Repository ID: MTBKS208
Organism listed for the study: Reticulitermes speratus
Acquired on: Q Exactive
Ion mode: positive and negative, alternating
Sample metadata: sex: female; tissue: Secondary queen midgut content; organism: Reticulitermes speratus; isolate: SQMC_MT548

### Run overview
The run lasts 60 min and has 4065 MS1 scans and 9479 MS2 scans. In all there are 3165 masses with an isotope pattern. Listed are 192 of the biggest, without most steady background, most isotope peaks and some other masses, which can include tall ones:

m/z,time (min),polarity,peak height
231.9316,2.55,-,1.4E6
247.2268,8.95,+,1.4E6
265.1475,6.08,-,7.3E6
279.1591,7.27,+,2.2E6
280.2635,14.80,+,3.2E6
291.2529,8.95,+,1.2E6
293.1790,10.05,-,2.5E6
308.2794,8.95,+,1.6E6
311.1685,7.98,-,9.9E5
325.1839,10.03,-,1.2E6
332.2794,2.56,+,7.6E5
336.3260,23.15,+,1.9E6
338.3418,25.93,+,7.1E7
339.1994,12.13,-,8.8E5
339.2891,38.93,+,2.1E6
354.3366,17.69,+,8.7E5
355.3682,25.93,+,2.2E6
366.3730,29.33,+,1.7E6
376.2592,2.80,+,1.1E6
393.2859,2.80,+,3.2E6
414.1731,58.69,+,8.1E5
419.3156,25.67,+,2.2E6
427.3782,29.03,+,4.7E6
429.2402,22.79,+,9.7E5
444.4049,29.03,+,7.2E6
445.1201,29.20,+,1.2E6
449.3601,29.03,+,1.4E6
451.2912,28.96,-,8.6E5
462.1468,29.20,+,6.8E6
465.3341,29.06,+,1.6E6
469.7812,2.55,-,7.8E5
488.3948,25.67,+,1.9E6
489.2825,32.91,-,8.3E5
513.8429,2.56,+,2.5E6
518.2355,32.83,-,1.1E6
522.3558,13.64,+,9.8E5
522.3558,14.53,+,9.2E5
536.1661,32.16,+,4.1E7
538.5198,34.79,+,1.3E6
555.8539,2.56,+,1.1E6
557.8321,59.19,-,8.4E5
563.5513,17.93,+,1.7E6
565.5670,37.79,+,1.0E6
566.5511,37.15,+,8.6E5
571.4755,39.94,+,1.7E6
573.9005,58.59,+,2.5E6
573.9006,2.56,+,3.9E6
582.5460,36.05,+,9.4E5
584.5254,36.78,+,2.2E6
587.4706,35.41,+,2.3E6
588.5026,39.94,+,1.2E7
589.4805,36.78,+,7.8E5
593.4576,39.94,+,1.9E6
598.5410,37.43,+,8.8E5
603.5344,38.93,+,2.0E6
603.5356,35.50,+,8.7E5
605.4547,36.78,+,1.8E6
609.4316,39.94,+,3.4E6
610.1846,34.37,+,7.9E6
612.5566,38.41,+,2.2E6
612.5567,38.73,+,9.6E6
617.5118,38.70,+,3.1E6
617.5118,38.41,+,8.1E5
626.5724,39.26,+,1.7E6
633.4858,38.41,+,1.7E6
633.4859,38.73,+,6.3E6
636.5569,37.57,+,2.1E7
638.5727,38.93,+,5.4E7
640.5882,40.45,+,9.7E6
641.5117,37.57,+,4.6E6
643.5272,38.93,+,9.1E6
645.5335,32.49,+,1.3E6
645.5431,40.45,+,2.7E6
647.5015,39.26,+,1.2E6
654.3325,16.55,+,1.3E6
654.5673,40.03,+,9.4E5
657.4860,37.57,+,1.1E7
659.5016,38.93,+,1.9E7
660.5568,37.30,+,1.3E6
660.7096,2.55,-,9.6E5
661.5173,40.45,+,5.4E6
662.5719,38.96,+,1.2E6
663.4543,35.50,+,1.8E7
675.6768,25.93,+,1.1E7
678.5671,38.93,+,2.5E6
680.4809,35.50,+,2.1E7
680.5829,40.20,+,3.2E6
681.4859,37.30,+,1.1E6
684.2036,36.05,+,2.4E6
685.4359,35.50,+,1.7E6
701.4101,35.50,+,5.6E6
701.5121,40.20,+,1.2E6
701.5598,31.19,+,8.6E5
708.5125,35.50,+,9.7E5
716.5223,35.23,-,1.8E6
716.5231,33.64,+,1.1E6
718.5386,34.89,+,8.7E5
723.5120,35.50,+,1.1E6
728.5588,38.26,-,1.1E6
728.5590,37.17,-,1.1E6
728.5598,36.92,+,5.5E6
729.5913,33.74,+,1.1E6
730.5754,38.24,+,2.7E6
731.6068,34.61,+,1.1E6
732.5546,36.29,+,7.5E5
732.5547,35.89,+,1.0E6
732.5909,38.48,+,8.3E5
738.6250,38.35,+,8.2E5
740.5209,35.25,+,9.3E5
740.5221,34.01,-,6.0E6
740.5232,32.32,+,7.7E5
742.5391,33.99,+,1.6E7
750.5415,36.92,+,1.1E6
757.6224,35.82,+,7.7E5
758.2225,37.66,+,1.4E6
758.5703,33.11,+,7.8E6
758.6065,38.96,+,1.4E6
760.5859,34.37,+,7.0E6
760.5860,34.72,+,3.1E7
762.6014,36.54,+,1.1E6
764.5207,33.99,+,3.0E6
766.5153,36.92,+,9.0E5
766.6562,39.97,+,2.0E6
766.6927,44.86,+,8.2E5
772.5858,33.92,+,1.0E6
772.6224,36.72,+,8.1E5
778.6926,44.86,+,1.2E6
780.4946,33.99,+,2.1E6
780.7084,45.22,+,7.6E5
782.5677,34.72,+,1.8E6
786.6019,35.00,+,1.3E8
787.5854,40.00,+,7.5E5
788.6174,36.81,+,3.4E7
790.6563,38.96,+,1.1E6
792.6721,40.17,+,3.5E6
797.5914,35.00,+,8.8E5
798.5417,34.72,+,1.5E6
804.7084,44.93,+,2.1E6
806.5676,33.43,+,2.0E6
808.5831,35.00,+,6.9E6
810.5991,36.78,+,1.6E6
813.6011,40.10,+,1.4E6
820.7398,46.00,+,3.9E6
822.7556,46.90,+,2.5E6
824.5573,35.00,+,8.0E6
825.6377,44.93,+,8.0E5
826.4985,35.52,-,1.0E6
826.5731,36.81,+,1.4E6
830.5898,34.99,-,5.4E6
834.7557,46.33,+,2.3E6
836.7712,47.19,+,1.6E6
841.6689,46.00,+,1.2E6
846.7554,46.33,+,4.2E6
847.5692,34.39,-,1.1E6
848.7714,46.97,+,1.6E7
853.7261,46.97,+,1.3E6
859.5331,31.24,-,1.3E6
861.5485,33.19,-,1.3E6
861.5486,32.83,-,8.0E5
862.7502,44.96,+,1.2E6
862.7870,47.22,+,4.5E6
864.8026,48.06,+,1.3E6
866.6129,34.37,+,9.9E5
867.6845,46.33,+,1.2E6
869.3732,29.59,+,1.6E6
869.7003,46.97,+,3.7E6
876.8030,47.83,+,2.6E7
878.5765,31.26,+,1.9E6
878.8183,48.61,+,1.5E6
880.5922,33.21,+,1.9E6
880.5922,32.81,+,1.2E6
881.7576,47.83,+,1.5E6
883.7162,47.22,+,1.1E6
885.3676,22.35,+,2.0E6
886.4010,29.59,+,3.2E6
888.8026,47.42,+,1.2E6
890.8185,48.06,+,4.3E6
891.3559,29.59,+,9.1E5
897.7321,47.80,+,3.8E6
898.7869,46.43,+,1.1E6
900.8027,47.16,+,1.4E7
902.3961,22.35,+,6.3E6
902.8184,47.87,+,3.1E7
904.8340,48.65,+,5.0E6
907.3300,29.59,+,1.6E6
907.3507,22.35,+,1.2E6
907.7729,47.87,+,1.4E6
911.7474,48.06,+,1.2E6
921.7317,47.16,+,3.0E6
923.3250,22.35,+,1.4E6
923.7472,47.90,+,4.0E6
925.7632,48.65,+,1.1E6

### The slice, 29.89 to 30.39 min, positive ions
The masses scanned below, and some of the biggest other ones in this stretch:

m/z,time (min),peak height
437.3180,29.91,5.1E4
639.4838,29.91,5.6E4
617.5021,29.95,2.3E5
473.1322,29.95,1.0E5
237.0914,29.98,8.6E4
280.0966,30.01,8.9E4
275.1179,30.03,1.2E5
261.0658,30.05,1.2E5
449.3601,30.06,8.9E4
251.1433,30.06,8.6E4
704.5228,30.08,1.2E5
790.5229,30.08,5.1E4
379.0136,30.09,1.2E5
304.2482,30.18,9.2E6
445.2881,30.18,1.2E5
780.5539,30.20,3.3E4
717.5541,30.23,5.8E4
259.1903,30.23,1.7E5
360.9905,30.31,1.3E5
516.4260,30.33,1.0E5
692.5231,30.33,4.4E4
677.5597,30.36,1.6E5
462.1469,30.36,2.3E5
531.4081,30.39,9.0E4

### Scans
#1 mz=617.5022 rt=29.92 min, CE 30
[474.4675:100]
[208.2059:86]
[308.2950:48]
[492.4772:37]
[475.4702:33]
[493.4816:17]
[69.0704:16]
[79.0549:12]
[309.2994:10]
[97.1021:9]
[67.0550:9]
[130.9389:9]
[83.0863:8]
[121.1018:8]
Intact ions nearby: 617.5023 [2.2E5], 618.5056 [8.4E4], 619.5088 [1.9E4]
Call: No confident formula. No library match.

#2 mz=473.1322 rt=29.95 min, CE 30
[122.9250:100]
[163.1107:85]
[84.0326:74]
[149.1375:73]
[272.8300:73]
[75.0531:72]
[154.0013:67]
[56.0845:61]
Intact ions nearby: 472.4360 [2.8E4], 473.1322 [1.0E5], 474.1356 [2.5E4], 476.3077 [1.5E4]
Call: Ion formula C21H26KN2O8+; adduct and structure open. This ion alone may not settle the call. Much of the strong signal is not assigned to this ion.

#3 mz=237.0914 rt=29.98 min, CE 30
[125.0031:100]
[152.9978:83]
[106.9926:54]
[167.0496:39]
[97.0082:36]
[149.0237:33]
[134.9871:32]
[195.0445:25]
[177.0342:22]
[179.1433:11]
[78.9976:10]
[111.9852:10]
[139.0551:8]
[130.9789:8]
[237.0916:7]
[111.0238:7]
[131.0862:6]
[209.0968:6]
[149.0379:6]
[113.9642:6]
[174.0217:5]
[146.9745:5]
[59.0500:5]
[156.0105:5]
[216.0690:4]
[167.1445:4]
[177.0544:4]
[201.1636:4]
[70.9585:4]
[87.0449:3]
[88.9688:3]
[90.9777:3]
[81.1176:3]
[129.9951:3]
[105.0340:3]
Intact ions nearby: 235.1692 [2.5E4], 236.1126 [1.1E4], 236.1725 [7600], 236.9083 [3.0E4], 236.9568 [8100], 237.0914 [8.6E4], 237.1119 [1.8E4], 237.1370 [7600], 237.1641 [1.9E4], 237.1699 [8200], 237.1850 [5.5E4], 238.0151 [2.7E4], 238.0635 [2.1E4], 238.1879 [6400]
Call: No confident formula. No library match. The spectrum may be mixed.

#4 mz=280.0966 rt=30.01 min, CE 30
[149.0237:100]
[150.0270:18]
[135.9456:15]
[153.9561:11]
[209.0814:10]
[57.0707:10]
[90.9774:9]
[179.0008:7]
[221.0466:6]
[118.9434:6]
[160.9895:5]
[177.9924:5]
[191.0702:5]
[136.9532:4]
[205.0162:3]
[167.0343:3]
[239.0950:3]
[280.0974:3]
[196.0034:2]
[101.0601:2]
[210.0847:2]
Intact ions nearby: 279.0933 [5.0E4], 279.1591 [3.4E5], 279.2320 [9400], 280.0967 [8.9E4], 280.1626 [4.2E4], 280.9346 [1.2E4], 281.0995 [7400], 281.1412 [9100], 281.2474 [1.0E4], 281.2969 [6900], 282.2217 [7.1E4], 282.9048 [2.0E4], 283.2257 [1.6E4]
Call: Tentative formulas, best first: C17H14NO3+ 0.18. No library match.

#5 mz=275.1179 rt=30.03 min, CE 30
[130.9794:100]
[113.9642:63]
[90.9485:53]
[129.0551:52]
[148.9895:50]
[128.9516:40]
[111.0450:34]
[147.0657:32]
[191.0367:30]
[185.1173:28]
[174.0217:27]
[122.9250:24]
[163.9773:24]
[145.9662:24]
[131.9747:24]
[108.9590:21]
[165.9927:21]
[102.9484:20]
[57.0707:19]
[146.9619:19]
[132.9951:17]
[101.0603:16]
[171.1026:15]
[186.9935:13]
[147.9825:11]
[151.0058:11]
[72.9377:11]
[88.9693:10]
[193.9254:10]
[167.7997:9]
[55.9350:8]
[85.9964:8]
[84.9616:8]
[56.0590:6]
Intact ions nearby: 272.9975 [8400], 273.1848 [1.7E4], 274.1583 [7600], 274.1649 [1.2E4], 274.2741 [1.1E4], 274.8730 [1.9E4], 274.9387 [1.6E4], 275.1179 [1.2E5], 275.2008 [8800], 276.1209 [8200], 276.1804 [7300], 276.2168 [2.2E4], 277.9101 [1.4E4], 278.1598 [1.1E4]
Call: Probably not a sample metabolite as such: iron adduct ion, FeC11H25NO3+.

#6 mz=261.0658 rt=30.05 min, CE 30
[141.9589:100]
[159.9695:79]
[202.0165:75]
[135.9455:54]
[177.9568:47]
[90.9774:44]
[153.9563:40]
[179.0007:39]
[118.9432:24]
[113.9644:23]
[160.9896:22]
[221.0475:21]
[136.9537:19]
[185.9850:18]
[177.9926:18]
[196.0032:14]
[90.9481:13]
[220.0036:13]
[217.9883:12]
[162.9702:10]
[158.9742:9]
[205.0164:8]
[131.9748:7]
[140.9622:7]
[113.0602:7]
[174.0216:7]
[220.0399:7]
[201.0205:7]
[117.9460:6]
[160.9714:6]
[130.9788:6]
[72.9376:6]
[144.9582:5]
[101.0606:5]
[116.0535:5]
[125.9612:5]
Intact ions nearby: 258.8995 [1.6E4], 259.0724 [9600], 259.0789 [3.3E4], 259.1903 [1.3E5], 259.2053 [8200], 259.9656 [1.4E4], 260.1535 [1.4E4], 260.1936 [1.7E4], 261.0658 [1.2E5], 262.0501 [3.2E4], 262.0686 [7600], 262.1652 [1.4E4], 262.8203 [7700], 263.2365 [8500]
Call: Probably not a sample metabolite as such: iron adduct ion, FeC9H19NO4+.

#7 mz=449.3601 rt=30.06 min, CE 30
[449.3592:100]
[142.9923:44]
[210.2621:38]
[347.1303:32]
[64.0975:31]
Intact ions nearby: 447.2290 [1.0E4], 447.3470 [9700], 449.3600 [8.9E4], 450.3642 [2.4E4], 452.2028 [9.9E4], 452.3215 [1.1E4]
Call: Ion formula C26H50NaO4+; adduct and structure open. This ion alone may not settle the call. Much of the strong signal is not assigned to this ion.

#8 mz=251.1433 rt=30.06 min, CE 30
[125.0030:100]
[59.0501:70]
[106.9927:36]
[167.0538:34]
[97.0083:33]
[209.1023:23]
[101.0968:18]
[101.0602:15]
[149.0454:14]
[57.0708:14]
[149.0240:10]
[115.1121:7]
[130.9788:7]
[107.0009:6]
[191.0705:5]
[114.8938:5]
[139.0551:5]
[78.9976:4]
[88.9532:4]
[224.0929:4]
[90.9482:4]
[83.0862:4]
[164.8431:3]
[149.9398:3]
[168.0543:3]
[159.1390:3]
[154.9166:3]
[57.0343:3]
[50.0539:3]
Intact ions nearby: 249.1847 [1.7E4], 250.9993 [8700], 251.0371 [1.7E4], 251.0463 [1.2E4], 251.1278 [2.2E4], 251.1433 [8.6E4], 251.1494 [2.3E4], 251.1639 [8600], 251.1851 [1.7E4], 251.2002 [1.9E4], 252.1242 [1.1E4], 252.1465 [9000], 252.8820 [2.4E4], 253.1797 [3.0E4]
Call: No confident formula. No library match. The spectrum may be mixed.

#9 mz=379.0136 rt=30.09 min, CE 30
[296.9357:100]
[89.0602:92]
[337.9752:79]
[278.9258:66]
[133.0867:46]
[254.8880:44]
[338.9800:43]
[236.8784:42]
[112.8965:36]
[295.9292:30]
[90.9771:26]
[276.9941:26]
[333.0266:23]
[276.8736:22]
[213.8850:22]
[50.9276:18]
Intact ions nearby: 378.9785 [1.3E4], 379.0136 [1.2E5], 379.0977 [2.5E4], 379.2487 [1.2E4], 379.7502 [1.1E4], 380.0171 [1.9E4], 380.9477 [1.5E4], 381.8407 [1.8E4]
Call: Reads as inorganic or metal-containing ion.

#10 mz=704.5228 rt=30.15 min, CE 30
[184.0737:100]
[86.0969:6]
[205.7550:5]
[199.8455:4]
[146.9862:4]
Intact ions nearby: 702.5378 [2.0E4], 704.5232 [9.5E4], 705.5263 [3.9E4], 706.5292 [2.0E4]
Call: Likely formula C38H74NO8P ([M+H]+, ion C38H75NO8P+). Likely class: Glycerophospholipids.
Peak formulas, by exact mass:
  m/z 86.0969 C5H12N+
  m/z 184.0737 C5H15NO4P+

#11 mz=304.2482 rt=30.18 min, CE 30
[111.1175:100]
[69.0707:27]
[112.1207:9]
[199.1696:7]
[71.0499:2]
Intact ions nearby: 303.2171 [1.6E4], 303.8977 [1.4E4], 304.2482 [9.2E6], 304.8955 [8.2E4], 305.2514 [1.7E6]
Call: [M+NH4]+ of C16H30O4, probably 2,2,4-Trimethyl-1,3-pentadienol diisobutyrate, CC(C)C(=O)OCC(C)(C)C(OC(=O)C(C)C)C(C)C. Likely class: Carboxylic acids and derivatives.
Candidates for C16H30O4 [M+NH4]+, with the chance of each:
  2,2,4-Trimethyl-1,3-pentadienol diisobutyrate, CC(C)C(=O)OCC(C)(C)C(OC(=O)C(C)C)C(C)C 0.87
  (3-butanoyloxy-2,2,4-trimethylpentyl) butanoate, CCCC(=O)OCC(C)(C)C(OC(=O)CCC)C(C)C 0.04
  not listed 0.09
Peak formulas, by exact mass:
  m/z 69.0707 C5H9+
  m/z 111.1175 C8H15+
  m/z 199.1696 C12H23O2+

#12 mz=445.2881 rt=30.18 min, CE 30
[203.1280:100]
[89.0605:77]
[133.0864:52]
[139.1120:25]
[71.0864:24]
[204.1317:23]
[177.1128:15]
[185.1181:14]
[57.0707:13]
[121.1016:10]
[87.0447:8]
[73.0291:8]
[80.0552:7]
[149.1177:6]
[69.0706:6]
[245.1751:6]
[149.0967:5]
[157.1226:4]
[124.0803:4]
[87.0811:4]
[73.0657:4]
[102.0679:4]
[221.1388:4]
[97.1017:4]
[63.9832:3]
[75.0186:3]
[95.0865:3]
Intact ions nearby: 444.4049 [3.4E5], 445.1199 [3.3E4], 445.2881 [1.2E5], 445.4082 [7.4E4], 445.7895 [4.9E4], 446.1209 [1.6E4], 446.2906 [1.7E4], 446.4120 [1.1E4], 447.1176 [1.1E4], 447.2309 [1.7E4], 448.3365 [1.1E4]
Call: No confident formula. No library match. The spectrum may be mixed.

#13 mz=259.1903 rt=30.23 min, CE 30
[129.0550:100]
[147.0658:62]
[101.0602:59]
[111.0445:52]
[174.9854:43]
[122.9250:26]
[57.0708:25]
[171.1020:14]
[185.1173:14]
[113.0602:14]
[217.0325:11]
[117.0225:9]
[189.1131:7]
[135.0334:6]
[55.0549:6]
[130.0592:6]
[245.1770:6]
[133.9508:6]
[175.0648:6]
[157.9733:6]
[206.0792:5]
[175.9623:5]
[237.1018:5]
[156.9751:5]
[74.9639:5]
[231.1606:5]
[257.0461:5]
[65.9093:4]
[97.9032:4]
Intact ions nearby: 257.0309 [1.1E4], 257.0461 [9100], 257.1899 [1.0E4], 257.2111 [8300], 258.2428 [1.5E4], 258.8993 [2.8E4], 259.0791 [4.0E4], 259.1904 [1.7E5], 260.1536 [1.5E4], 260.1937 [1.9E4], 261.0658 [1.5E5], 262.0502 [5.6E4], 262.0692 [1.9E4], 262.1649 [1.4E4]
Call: Tentatively dibutyladipate, CCCCOC(=O)CCCCC(=O)OCCCC (C14H26O4, [M+H]+). Likely class: Fatty Acyls.
Candidates for C14H26O4 [M+H]+, with the chance of each:
  dibutyladipate, CCCCOC(=O)CCCCC(=O)OCCCC 0.54
  Diisobutyl adipate, CC(C)COC(=O)CCCCC(=O)OCC(C)C 0.19
  not listed 0.27
Peak formulas, by exact mass:
  m/z 55.0549 C4H7+
  m/z 57.0708 C4H9+
  m/z 101.0602 C5H9O2+
  m/z 111.0445 C6H7O2+
  m/z 113.0602 C6H9O2+
  m/z 129.0550 C6H9O3+
  m/z 147.0658 C6H11O4+
  m/z 171.1020 C9H15O3+ (C5H12O lost)
  m/z 185.1173 C10H17O3+ (C4H10O lost)
  m/z 189.1131 C9H17O4+ (C5H10 lost)
  m/z 231.1606 C12H23O4+ (C2H4 lost)

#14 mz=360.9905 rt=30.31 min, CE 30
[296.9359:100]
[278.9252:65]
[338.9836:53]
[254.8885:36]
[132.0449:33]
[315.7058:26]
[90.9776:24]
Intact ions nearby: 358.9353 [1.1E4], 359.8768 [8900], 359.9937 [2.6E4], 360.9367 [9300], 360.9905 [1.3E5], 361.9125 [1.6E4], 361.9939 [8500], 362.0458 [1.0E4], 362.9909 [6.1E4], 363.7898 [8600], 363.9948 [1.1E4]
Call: Reads as inorganic or metal-containing ion.

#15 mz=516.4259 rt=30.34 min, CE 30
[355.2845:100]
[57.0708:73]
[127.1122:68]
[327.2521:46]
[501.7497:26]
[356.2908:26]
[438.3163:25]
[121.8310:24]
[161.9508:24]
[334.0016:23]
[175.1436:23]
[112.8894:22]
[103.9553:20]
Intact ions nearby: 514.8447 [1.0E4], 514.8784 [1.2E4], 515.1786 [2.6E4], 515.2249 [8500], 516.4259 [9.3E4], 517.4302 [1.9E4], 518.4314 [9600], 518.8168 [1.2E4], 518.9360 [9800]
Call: Ion formula C29H58NO6+; adduct and structure open. A better scan would help confirm this.

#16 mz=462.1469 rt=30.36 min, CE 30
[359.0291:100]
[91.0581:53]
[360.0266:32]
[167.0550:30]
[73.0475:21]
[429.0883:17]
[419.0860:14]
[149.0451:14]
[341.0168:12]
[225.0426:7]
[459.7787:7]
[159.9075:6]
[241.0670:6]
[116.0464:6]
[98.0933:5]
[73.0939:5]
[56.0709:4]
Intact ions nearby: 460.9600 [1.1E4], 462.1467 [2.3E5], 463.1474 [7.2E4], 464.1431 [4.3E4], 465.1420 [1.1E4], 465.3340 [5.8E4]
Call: Reads as siloxane background ion.

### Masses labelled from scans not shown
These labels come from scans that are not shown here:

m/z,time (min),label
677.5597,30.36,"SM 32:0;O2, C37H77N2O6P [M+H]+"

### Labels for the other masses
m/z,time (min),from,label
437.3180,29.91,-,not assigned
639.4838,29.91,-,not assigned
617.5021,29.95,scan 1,not assigned
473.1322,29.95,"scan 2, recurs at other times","probably C21H26KN2O8+ (the spectrum may be mixed) (perhaps background, or a peak's tail)"
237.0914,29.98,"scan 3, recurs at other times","not assigned (perhaps background, or a peak's tail)"
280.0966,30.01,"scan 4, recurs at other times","not assigned (perhaps background, or a peak's tail)"
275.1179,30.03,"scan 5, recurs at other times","probably an iron adduct ion (perhaps background, or a peak's tail)"
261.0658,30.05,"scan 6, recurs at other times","probably an iron adduct ion (perhaps background, or a peak's tail)"
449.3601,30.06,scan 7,probably C26H50NaO4+ (the spectrum may be mixed)
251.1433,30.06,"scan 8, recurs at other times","not assigned (perhaps background, or a peak's tail)"
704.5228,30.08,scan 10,probably C38H74NO8P [M+H]+
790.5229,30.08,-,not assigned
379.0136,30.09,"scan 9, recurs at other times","probably an inorganic or metal-containing ion (perhaps background, or a peak's tail)"
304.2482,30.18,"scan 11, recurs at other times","likely 2,2,4-Trimethyl-1,3-pentadienol diisobutyrate, C16H30O4 [M+NH4]+, usually a lab contaminant (perhaps background, or a peak's tail)"
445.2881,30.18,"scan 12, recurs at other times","not assigned (perhaps background, or a peak's tail)"
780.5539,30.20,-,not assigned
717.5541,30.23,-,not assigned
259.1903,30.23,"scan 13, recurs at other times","tentatively dibutyladipate, C14H26O4 [M+H]+, usually a lab contaminant (perhaps background, or a peak's tail)"
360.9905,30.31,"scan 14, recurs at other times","probably an inorganic or metal-containing ion (perhaps background, or a peak's tail)"
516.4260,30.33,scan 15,probably C29H58NO6+
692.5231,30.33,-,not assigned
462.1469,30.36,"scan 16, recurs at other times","probably a siloxane background ion (perhaps background, or a peak's tail)"
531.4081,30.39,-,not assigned